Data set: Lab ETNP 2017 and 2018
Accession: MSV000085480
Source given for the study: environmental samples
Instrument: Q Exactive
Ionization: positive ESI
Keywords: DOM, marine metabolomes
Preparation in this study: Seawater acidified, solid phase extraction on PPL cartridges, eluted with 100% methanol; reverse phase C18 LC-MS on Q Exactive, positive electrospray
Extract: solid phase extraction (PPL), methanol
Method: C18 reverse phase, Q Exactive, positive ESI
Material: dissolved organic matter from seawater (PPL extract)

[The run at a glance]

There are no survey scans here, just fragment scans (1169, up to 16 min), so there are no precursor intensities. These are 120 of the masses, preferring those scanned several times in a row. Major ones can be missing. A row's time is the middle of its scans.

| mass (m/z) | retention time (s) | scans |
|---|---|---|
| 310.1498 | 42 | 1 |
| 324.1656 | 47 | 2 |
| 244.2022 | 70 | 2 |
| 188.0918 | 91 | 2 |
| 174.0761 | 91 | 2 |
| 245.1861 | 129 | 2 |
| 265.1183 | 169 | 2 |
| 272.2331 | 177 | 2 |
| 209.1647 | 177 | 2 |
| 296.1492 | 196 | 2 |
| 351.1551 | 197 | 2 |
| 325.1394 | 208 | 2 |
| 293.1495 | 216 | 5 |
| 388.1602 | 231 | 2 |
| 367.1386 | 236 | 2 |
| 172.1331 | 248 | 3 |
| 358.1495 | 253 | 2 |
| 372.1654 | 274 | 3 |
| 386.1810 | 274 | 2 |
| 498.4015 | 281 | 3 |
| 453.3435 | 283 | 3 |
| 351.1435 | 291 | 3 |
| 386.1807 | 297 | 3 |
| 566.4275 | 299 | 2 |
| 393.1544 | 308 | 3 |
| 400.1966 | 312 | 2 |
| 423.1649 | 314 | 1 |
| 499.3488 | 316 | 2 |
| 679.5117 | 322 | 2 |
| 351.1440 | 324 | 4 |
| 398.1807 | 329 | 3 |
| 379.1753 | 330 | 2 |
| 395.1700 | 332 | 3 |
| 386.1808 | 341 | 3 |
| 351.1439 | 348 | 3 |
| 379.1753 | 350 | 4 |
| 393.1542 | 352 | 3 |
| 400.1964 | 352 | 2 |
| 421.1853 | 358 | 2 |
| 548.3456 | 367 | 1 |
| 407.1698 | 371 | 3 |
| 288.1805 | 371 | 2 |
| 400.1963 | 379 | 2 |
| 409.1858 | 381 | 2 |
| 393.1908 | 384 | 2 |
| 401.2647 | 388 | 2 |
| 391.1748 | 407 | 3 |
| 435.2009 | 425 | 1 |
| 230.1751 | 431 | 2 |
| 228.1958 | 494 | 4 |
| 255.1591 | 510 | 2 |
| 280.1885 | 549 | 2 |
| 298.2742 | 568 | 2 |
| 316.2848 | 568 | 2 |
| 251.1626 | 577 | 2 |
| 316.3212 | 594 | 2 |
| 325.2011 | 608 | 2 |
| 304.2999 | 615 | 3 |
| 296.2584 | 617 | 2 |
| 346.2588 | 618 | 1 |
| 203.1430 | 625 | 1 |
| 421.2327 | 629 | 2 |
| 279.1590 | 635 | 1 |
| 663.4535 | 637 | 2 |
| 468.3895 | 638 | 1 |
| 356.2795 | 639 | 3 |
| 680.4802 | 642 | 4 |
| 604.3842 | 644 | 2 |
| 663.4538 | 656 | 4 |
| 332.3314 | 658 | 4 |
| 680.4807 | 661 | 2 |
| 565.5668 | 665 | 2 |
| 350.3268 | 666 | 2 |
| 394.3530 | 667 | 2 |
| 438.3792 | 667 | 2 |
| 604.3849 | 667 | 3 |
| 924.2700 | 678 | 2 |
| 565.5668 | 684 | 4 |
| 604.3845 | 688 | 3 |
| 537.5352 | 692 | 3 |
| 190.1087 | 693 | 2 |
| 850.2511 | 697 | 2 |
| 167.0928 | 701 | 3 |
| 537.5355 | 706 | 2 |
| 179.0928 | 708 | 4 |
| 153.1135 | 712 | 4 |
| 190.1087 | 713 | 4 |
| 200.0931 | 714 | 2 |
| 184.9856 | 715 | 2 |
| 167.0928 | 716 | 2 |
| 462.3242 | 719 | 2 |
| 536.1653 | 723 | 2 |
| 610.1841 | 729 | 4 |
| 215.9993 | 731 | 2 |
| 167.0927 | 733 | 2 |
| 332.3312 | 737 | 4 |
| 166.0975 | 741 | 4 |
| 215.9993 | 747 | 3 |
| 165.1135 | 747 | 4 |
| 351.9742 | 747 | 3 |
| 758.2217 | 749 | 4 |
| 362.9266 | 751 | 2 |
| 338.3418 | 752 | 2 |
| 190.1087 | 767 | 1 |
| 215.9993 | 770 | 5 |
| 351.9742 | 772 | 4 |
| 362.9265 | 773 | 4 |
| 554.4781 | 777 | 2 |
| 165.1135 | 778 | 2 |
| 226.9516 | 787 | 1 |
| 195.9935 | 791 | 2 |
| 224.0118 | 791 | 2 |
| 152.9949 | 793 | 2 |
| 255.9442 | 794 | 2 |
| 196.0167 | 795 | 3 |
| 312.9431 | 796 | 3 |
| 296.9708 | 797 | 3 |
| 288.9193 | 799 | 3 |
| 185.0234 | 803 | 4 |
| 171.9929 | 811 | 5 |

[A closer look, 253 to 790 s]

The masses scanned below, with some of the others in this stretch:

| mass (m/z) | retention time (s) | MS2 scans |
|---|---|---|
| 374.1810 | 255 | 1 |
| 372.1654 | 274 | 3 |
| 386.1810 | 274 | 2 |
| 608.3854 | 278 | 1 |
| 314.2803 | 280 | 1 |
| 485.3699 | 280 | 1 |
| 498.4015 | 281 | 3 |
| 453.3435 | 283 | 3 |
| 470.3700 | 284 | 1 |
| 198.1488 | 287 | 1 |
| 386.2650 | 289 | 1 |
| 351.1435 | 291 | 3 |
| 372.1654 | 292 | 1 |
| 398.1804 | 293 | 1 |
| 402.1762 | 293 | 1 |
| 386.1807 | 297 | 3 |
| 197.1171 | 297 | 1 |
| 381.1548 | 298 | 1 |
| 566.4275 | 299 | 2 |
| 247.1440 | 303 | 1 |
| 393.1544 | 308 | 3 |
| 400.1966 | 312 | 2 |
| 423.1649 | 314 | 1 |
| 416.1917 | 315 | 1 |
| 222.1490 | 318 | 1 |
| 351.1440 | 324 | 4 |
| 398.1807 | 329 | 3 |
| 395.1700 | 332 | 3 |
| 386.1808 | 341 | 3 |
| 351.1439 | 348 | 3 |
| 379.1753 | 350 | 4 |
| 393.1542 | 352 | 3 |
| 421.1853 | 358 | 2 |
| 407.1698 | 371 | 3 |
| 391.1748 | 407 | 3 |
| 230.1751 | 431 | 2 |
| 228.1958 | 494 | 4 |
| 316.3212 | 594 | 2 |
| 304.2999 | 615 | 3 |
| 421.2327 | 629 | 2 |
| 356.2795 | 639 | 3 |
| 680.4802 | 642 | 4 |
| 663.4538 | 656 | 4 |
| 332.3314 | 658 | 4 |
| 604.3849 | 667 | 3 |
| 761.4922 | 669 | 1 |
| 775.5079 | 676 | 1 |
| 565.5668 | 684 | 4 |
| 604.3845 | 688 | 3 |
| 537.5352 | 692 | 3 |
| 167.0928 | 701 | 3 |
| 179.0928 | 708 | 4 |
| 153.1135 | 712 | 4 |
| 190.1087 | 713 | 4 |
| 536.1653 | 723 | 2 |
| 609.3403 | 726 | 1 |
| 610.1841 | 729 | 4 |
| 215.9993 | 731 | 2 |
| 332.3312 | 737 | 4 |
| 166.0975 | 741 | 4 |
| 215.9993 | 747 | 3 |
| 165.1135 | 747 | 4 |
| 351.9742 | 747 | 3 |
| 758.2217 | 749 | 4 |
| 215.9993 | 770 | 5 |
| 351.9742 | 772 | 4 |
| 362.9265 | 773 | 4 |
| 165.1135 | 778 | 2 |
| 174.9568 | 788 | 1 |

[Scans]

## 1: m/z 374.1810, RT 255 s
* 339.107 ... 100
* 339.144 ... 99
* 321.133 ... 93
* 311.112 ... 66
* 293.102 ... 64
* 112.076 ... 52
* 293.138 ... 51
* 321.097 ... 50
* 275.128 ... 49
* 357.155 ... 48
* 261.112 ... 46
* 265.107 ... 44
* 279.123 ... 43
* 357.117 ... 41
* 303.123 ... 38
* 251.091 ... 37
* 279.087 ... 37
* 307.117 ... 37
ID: Composition C17H28NO8+; not identified further.
Peaks: 261.112 = C15H17O4+; 265.107 = C14H17O5+; 275.128 = C16H19O4+; 279.087 = C14H15O6+; 279.123 = C15H19O5+; 293.102 = C15H17O6+; 293.138 = C16H21O5+; 303.123 = C17H19O5+; 307.117 = C16H19O6+; 311.112 = C15H19O7+; 321.133 = C17H21O6+ (2 H2O + NH3 lost); 339.144 = C17H23O7+ (H2O + NH3 lost); 357.155 = C17H25O8+ (NH3 lost)

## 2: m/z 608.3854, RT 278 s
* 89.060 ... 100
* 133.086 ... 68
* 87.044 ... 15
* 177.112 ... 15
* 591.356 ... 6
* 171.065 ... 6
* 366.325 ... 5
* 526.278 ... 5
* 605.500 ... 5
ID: HO-PEG13-OH, OCCOCCOCCOCCOCCOCCOCCOCCOCCOCCOCCOCCOCCO; C26H54O14, [M+NH4]+. No standard was run.
Ranked candidates for C26H54O14 [M+NH4]+: HO-PEG13-OH, OCCOCCOCCOCCOCCOCCOCCOCCOCCOCCOCCOCCOCCO, p=0.96; none of these, p=0.04
Peaks: 87.044 = C4H7O2+; 89.060 = C4H9O2+ (piece *CCOCCO); 133.086 = C6H13O3+ (piece *CCOCCOCCO); 171.065 = C8H11O4+; 177.112 = C8H17O4+ (piece *CCOCCOCCOCCO)

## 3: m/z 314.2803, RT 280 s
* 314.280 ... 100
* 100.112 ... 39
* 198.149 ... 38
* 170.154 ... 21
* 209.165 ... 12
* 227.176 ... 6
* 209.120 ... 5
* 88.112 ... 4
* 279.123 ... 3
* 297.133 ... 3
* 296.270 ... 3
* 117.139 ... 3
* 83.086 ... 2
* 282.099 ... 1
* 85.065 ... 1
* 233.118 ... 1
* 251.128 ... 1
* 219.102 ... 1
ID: C17H36N3O2+; most likely C17H35N3O2 as [M+H]+. No structure assigned.
Ranked candidates for C17H35N3O2 [M+H]+: CCCCCNC(=O)CCCCC(=O)NCCCCCCN (in silico), p=0.20; none of these, p=0.80
Peaks: 83.086 = C6H11+; 88.112 = C5H14N+; 100.112 = C6H14N+; 117.139 = C6H17N2+; 170.154 = C10H20NO+; 198.149 = C11H20NO2+; 227.176 = C12H23N2O2+ (C5H13N lost); 296.270 = C17H34N3O+ (H2O lost); 314.280 = C17H36N3O2+ (precursor)

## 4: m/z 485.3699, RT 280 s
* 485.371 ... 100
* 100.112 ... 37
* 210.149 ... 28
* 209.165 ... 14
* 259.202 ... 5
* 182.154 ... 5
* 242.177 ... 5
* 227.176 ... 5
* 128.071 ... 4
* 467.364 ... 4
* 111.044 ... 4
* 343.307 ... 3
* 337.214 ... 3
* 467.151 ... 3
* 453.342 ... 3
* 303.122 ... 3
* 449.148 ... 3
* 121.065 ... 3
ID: C25H49N4O5+; most likely C25H48N4O5 as [M+H]+. No structure assigned.
Peaks: 100.112 = C6H14N+; 111.044 = C6H7O2+; 121.065 = C8H9O+; 128.071 = C6H10NO2+; 182.154 = C11H20NO+; 209.165 = C12H21N2O+; 210.149 = C12H20NO2+; 227.176 = C12H23N2O2+; 259.202 = C13H27N2O3+; 343.307 = C18H39N4O2+; 485.371 = C25H49N4O5+ (precursor)

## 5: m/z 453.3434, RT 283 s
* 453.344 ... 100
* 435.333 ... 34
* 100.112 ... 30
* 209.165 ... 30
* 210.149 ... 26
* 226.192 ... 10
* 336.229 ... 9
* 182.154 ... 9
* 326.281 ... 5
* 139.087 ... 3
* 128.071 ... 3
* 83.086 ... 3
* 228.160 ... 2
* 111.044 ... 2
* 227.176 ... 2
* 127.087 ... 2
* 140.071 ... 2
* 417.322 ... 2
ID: Composition C24H45N4O4+; not identified further. Likely class: Lactams.
Peaks: 83.086 = C6H11+; 100.112 = C6H14N+; 111.044 = C6H7O2+; 127.087 = C6H11N2O+; 128.071 = C6H10NO2+; 139.087 = C7H11N2O+; 140.071 = C7H10NO2+; 182.154 = C11H20NO+; 209.165 = C12H21N2O+; 210.149 = C12H20NO2+; 226.192 = C12H24N3O+; 227.176 = C12H23N2O2+; 228.160 = C12H22NO3+; 326.281 = C18H36N3O2+; 336.229 = C18H30N3O3+; 417.322 = C24H41N4O2+ (2 H2O lost); 435.333 = C24H43N4O3+ (H2O lost); 453.344 = C24H45N4O4+ (precursor)

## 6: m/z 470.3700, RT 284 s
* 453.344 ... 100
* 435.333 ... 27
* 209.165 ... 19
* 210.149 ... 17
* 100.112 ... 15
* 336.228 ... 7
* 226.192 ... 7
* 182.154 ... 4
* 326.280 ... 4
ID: Tentatively O=C1CCCCC(=O)NCCCCCCNC(=O)CCCCC(=O)NCCCCCCN1 (C24H44N4O4, [M+NH4]+).
Ranked candidates for C24H44N4O4 [M+NH4]+: O=C1CCCCC(=O)NCCCCCCNC(=O)CCCCC(=O)NCCCCCCN1, p=0.68; none of these, p=0.32
Peaks: 100.112 = C6H14N+; 182.154 = C11H20NO+; 209.165 = C12H21N2O+; 210.149 = C12H20NO2+; 226.192 = C12H24N3O+; 435.333 = C24H43N4O3+ (H2O + NH3 lost); 453.344 = C24H45N4O4+ (NH3 lost)

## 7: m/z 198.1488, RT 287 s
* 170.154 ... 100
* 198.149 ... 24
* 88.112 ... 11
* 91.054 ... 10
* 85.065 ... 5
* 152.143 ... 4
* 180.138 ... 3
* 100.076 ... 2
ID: Composition C11H20NO2+; not identified further.
Peaks: 85.065 = C5H9O+; 88.112 = C5H14N+; 91.054 = C7H7+; 152.143 = C10H18N+ (CH2O2 lost); 170.154 = C10H20NO+ (CO lost); 198.149 = C11H20NO2+ (precursor)

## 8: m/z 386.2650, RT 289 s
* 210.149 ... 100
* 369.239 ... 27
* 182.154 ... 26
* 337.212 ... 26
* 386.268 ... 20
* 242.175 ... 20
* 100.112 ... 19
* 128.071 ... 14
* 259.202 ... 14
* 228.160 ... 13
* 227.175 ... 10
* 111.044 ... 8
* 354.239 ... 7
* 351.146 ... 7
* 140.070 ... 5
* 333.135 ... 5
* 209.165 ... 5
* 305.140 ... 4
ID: C19H36N3O5+; most likely C19H35N3O5 as [M+H]+. No structure assigned.
Peaks: 100.112 = C6H14N+; 111.044 = C6H7O2+; 128.071 = C6H10NO2+; 140.070 = C7H10NO2+; 182.154 = C11H20NO+; 209.165 = C12H21N2O+; 210.149 = C12H20NO2+; 227.175 = C12H23N2O2+; 228.160 = C12H22NO3+; 242.175 = C13H24NO3+; 259.202 = C13H27N2O3+; 337.212 = C18H29N2O4+; 354.239 = C18H32N3O4+ (CH4O lost); 369.239 = C19H33N2O5+ (NH3 lost); 386.268 = C19H36N3O5+ (precursor)

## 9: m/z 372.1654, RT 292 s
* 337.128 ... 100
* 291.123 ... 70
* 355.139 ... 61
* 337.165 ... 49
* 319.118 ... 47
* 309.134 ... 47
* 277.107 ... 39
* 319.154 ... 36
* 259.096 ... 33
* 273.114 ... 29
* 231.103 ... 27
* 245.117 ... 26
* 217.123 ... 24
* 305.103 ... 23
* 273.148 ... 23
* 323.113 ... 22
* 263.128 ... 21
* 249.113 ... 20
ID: C17H26NO8+; most likely C17H22O8 as [M+NH4]+. No structure assigned.
Peaks: 217.123 = C14H17O2+; 231.103 = C14H15O3+; 245.117 = C15H17O3+; 249.113 = C14H17O4+; 259.096 = C15H15O4+; 263.128 = C15H19O4+; 277.107 = C15H17O5+; 291.123 = C16H19O5+; 305.103 = C16H17O6+; 309.134 = C16H21O6+ (CH5NO2 lost); 319.118 = C17H19O6+ (2 H2O + NH3 lost); 323.113 = C16H19O7+; 337.128 = C17H21O7+ (H2O + NH3 lost); 355.139 = C17H23O8+ (NH3 lost)

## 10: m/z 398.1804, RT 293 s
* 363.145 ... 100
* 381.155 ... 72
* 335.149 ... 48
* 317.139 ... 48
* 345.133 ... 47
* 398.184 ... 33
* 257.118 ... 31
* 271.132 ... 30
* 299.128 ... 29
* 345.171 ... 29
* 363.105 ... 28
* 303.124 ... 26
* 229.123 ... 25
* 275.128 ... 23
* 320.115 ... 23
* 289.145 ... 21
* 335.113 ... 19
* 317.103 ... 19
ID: C19H28NO8+; most likely C19H24O8 as [M+NH4]+. No structure assigned.
Peaks: 229.123 = C15H17O2+; 257.118 = C16H17O3+; 271.132 = C17H19O3+; 275.128 = C16H19O4+; 289.145 = C17H21O4+; 299.128 = C18H19O4+; 317.103 = C17H17O6+; 317.139 = C18H21O5+; 335.113 = C17H19O7+; 335.149 = C18H23O6+ (CH5NO2 lost); 345.133 = C19H21O6+ (2 H2O + NH3 lost); 363.145 = C19H23O7+ (H2O + NH3 lost); 381.155 = C19H25O8+ (NH3 lost); 398.184 = C19H28NO8+ (precursor)

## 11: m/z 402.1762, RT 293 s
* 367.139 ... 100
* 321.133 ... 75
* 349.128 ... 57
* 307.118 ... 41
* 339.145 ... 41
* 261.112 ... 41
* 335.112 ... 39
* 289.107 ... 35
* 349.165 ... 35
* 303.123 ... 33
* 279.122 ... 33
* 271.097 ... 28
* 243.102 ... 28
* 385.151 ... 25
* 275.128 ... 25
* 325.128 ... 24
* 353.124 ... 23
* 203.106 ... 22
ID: C18H28NO9+; most likely C18H24O9 as [M+NH4]+. No structure assigned.
Peaks: 203.106 = C13H15O2+; 243.102 = C15H15O3+; 261.112 = C15H17O4+; 271.097 = C16H15O4+; 275.128 = C16H19O4+; 289.107 = C16H17O5+; 303.123 = C17H19O5+; 307.118 = C16H19O6+; 321.133 = C17H21O6+; 325.128 = C16H21O7+ (C2H7NO2 lost); 335.112 = C17H19O7+; 339.145 = C17H23O7+ (CH5NO2 lost); 349.128 = C18H21O7+ (2 H2O + NH3 lost); 353.124 = C17H21O8+; 367.139 = C18H23O8+ (H2O + NH3 lost); 385.151 = C18H25O9+ (NH3 lost)

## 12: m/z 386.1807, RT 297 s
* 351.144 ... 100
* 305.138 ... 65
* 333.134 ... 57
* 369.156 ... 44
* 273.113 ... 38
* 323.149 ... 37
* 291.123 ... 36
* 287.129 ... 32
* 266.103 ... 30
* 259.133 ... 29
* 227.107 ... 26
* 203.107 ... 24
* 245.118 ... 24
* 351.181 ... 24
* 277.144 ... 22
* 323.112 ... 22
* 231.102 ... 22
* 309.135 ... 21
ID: Composition C18H28NO8+; not identified further.
Peaks: 203.107 = C13H15O2+; 227.107 = C15H15O2+; 245.118 = C15H17O3+; 259.133 = C16H19O3+; 266.103 = C13H16NO5+; 273.113 = C16H17O4+; 277.144 = C16H21O4+; 287.129 = C17H19O4+; 291.123 = C16H19O5+; 305.138 = C17H21O5+; 323.112 = C16H19O7+; 323.149 = C17H23O6+ (CH5NO2 lost); 333.134 = C18H21O6+ (2 H2O + NH3 lost); 351.144 = C18H23O7+ (H2O + NH3 lost)

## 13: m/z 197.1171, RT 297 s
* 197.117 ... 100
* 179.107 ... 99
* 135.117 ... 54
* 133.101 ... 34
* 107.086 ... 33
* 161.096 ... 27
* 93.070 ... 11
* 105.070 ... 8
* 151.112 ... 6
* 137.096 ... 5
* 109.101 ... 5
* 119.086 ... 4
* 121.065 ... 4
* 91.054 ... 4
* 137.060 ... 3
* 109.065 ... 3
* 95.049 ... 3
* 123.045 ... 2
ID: [M+H]+, C11H16O3, CC1(C)CC(O)CC2(C)OC(=O)C=C12, Loliolide [level 2] Regioisomers cannot be ruled out by MS2.
Peaks: 91.054 = C7H7+; 93.070 = C7H9+; 95.049 = C6H7O+; 105.070 = C8H9+ (C3H8O3 lost); 107.086 = C8H11+ (C3H6O3 lost); 109.065 = C7H9O+ (C4H8O2 lost); 109.101 = C8H13+ (C3H4O3 lost); 119.086 = C9H11+ (C2H6O3 lost); 121.065 = C8H9O+ (C3H8O2 lost); 123.045 = C7H7O2+ (C4H10O lost); 133.101 = C10H13+ (CH2O2 + H2O lost); 135.117 = C10H15+ (CH2O3 lost); 137.060 = C8H9O2+ (C3H8O lost); 137.096 = C9H13O+ (C2H4O2 lost); 151.112 = C10H15O+ (CH2O2 lost); 161.096 = C11H13O+ (2 H2O lost); 179.107 = C11H15O2+ (H2O lost); 197.117 = C11H17O3+ (precursor)

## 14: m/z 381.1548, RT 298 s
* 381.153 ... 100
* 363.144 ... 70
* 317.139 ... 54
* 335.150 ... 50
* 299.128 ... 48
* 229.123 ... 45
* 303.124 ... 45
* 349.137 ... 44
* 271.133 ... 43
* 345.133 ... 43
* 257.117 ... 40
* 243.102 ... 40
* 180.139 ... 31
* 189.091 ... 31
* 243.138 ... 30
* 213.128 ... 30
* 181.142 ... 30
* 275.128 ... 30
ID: C19H25O8+; most likely C19H24O8 as [M+H]+. No structure assigned.
Ranked candidates for C19H24O8 [M+H]+: Cedronolactone E, CC1C(O)C2=C3C(C)(CC4OC(=O)C(O)C1C34CO)C1OC(=O)CC1(C)O2, p=0.09; CC(C)c1oc(=O)cc2c1C(O)C1OC(=O)C3(C)C(O)C(O)C(O)C2(C)C13 (in silico), p=0.05; CC(C)c1oc(=O)cc2c1C(O)C1OC(=O)C3(C)CC(O)C(O)C2(C)C13O (in silico), p=0.03; none of these, p=0.83
Peaks: 189.091 = C12H13O2+; 213.128 = C15H17O+; 229.123 = C15H17O2+; 243.102 = C15H15O3+; 243.138 = C16H19O2+; 257.117 = C16H17O3+; 271.133 = C17H19O3+; 275.128 = C16H19O4+; 299.128 = C18H19O4+; 317.139 = C18H21O5+ (CH2O2 + H2O lost); 335.150 = C18H23O6+ (CH2O2 lost); 345.133 = C19H21O6+ (2 H2O lost); 363.144 = C19H23O7+ (H2O lost); 381.153 = C19H25O8+ (precursor)

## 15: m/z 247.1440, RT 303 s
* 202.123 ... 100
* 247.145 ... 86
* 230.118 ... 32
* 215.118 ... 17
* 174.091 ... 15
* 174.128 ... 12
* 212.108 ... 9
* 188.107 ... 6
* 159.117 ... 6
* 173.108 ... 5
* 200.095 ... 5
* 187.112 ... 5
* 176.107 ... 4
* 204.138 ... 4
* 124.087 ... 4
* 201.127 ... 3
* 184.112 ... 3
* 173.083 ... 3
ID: Composition C14H19N2O2+; not identified further.
Peaks: 159.117 = C12H15+ (C2H4N2O2 lost); 173.108 = C11H13N2+ (C3H6O2 lost); 174.091 = C11H12NO+ (C3H7NO lost); 174.128 = C12H16N+ (C2H3NO2 lost); 187.112 = C13H15O+ (CH4N2O lost); 188.107 = C12H14NO+ (C2H5NO lost); 202.123 = C13H16NO+ (CH3NO lost); 212.108 = C14H14NO+ (H2O + NH3 lost); 215.118 = C13H15N2O+ (CH4O lost); 230.118 = C14H16NO2+ (NH3 lost); 247.145 = C14H19N2O2+ (precursor)

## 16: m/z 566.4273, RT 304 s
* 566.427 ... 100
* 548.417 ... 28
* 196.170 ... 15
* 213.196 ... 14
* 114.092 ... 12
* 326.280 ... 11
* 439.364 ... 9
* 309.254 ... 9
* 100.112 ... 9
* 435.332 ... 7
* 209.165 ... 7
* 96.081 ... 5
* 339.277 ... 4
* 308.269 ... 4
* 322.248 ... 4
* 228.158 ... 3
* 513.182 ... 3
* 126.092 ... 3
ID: C30H56N5O5+; most likely C30H55N5O5 as [M+H]+. No structure assigned. Likely class: Lactams.
Peaks: 96.081 = C6H10N+; 100.112 = C6H14N+; 114.092 = C6H12NO+; 126.092 = C7H12NO+; 196.170 = C12H22NO+; 209.165 = C12H21N2O+; 213.196 = C12H25N2O+; 308.269 = C18H34N3O+; 309.254 = C18H33N2O2+; 326.280 = C18H36N3O2+; 435.332 = C24H43N4O3+; 439.364 = C24H47N4O3+; 548.417 = C30H54N5O4+ (H2O lost); 566.427 = C30H56N5O5+ (precursor)

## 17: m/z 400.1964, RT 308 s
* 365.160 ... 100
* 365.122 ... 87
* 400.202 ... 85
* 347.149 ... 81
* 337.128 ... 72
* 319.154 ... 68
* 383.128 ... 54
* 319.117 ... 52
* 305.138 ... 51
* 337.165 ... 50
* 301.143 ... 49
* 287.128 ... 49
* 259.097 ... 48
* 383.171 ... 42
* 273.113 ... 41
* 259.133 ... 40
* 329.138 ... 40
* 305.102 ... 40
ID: C19H30NO8+; most likely C19H26O8 as [M+NH4]+. No structure assigned.
Peaks: 259.133 = C16H19O3+; 273.113 = C16H17O4+; 287.128 = C17H19O4+; 301.143 = C18H21O4+; 305.102 = C16H17O6+; 305.138 = C17H21O5+; 319.117 = C17H19O6+; 319.154 = C18H23O5+; 337.128 = C17H21O7+; 337.165 = C18H25O6+ (CH5NO2 lost); 347.149 = C19H23O6+ (2 H2O + NH3 lost); 365.160 = C19H25O7+ (H2O + NH3 lost); 383.171 = C19H27O8+ (NH3 lost); 400.202 = C19H30NO8+ (precursor)

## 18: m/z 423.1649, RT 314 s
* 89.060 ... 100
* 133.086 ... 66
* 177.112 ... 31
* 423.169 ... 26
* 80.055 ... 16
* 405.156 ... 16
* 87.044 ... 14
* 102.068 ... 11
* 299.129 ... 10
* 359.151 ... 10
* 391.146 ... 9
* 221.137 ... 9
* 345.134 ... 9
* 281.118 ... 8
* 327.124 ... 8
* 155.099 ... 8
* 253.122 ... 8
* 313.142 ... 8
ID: C21H27O9+; most likely C21H26O9 as [M+H]+. No structure assigned.
Peaks: 87.044 = C4H7O2+; 89.060 = C4H9O2+; 133.086 = C6H13O3+; 177.112 = C8H17O4+; 253.122 = C17H17O2+; 281.118 = C18H17O3+; 299.129 = C18H19O4+; 327.124 = C19H19O5+; 345.134 = C19H21O6+ (C2H6O3 lost); 405.156 = C21H25O8+ (H2O lost); 423.169 = C21H27O9+ (precursor)

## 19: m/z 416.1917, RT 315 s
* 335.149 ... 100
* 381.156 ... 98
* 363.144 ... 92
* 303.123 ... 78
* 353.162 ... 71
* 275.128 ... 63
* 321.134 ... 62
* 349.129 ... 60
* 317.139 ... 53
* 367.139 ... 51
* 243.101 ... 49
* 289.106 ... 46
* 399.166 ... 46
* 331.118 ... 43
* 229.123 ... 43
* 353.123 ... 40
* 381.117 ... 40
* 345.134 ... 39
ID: C19H30NO9+; most likely C19H26O9 as [M+NH4]+. No structure assigned.
Peaks: 275.128 = C16H19O4+; 289.106 = C16H17O5+; 303.123 = C17H19O5+; 317.139 = C18H21O5+; 321.134 = C17H21O6+; 331.118 = C18H19O6+; 335.149 = C18H23O6+; 345.134 = C19H21O6+; 349.129 = C18H21O7+; 353.123 = C17H21O8+; 363.144 = C19H23O7+ (2 H2O + NH3 lost); 367.139 = C18H23O8+; 399.166 = C19H27O9+ (NH3 lost)

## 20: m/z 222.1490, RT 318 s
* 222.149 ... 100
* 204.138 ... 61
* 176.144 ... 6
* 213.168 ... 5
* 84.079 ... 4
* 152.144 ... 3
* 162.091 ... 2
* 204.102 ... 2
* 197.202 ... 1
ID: Composition C13H20NO2+; not identified further.
Peaks: 152.144 = C10H18N+ (C3H2O2 lost); 162.091 = C10H12NO+ (C3H8O lost); 176.144 = C12H18N+ (CH2O2 lost); 204.138 = C13H18NO+ (H2O lost); 222.149 = C13H20NO2+ (precursor)

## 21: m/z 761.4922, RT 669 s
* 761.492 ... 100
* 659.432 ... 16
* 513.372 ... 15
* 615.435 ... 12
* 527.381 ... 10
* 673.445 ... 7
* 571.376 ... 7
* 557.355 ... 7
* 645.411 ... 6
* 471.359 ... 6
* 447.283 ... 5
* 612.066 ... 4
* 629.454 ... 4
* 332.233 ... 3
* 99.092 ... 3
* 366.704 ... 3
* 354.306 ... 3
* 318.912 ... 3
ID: Losses from the precursor: C6H10O4 to 615.435. By mass alone: 99.092 C5H11N2+. No formula scored well. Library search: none.

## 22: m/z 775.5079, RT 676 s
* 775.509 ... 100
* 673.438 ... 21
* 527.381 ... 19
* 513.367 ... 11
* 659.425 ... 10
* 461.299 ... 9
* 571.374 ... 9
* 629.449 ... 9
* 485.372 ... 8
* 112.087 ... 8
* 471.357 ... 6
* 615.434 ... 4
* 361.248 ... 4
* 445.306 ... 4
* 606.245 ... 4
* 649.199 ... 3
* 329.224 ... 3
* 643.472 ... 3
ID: Losses from the precursor: C6H10O4 to 629.449. By mass alone: 112.087 C5H10N3+. No formula scored well. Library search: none.

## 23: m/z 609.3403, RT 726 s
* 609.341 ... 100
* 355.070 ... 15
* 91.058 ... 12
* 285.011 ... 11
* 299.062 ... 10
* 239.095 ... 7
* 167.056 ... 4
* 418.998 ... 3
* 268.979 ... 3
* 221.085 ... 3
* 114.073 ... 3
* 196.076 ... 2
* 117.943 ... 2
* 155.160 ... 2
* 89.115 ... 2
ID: Reads as siloxane background ion.

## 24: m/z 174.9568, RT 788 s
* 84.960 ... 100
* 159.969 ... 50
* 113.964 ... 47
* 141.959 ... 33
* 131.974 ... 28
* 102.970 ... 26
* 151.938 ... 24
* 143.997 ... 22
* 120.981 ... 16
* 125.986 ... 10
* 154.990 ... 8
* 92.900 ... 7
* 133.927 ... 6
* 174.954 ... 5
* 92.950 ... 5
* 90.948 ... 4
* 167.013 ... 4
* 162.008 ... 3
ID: Reads as inorganic or metal-containing ion.

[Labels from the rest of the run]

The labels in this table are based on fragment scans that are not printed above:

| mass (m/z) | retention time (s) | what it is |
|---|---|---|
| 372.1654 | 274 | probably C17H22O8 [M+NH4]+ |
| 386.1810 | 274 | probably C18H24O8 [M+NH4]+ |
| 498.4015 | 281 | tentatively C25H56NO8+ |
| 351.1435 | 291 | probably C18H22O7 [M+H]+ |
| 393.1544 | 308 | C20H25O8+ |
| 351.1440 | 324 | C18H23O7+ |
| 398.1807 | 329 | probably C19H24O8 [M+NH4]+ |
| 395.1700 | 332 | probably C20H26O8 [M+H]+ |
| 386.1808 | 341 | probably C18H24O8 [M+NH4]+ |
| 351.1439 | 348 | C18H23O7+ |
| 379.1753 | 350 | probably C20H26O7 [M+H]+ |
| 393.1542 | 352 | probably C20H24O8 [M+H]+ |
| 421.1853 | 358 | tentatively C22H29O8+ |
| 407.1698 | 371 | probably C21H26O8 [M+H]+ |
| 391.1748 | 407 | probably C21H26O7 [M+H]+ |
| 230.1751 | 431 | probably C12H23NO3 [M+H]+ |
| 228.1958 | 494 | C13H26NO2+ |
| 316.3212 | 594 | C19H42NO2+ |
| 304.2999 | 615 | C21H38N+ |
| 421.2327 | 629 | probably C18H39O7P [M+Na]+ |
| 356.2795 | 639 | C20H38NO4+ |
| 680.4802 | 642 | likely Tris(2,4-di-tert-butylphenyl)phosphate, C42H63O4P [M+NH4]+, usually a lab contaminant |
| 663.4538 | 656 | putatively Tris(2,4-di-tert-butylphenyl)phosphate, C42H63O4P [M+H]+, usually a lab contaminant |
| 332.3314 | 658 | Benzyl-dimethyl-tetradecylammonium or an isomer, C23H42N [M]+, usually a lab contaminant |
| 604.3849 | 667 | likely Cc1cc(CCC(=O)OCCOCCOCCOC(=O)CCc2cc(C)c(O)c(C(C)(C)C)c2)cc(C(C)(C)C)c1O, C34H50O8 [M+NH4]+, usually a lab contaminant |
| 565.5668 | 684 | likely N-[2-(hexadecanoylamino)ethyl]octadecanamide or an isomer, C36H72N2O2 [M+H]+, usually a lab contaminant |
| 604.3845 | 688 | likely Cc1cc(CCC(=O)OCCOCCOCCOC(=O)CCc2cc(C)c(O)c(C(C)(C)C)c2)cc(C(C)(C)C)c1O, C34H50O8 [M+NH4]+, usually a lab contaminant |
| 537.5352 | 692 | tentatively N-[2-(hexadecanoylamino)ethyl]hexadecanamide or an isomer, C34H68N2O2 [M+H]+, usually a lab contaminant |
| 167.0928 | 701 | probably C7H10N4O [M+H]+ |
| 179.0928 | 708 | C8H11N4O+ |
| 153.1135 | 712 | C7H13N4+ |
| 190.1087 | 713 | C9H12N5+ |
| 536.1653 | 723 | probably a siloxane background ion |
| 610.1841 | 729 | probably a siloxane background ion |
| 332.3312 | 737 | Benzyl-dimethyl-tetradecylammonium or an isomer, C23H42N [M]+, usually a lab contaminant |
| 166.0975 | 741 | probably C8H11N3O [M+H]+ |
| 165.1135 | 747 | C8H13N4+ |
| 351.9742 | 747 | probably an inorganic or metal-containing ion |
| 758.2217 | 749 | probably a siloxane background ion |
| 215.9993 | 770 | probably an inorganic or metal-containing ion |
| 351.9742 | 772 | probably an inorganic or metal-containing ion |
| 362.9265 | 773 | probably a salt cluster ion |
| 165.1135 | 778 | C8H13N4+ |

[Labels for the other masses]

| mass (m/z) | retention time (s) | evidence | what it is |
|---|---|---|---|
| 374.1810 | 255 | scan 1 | C17H28NO8+ |
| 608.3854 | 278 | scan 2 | HO-PEG13-OH, C26H54O14 [M+NH4]+, usually a lab contaminant |
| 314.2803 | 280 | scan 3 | probably C17H35N3O2 [M+H]+ |
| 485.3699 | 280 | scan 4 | probably C25H48N4O5 [M+H]+ |
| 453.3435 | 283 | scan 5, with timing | probably [M+H]+ of the molecule that gives 470.3700 (tentatively O=C1CCCCC(=O)NCCCCCCNC(=O)CCCCC(=O)NCCCCCCN1), usually a lab contaminant |
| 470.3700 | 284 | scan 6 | tentatively O=C1CCCCC(=O)NCCCCCCNC(=O)CCCCC(=O)NCCCCCCN1, C24H44N4O4 [M+NH4]+, usually a lab contaminant |
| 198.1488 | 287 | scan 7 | C11H20NO2+ |
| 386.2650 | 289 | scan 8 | probably C19H35N3O5 [M+H]+ |
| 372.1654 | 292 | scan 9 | probably C17H22O8 [M+NH4]+ |
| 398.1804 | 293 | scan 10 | probably C19H24O8 [M+NH4]+ |
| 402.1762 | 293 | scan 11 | probably C18H24O9 [M+NH4]+ |
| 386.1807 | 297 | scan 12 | C18H28NO8+ |
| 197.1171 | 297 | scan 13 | putatively Loliolide, C11H16O3 [M+H]+ |
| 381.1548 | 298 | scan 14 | probably C19H24O8 [M+H]+ |
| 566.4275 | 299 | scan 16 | probably C30H55N5O5 [M+H]+ |
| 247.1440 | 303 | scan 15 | C14H19N2O2+ |
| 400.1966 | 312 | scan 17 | probably C19H26O8 [M+NH4]+ |
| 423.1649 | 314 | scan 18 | probably C21H26O9 [M+H]+ |
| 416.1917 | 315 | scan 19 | probably C19H26O9 [M+NH4]+ |
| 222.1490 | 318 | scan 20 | C13H20NO2+ |
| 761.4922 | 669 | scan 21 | not assigned |
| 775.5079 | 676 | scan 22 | not assigned |
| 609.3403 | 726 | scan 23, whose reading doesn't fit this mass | not assigned |
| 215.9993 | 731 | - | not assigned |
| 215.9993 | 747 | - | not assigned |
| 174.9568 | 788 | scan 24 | probably an inorganic or metal-containing ion |

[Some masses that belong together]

- At 284 s, 2 masses probably come from one molecule, tentatively O=C1CCCCC(=O)NCCCCCCNC(=O)CCCCC(=O)NCCCCCCN1 (C24H44N4O4), usually a lab contaminant: 470.3700 [M+NH4]+ and 453.3435 [M+H]+.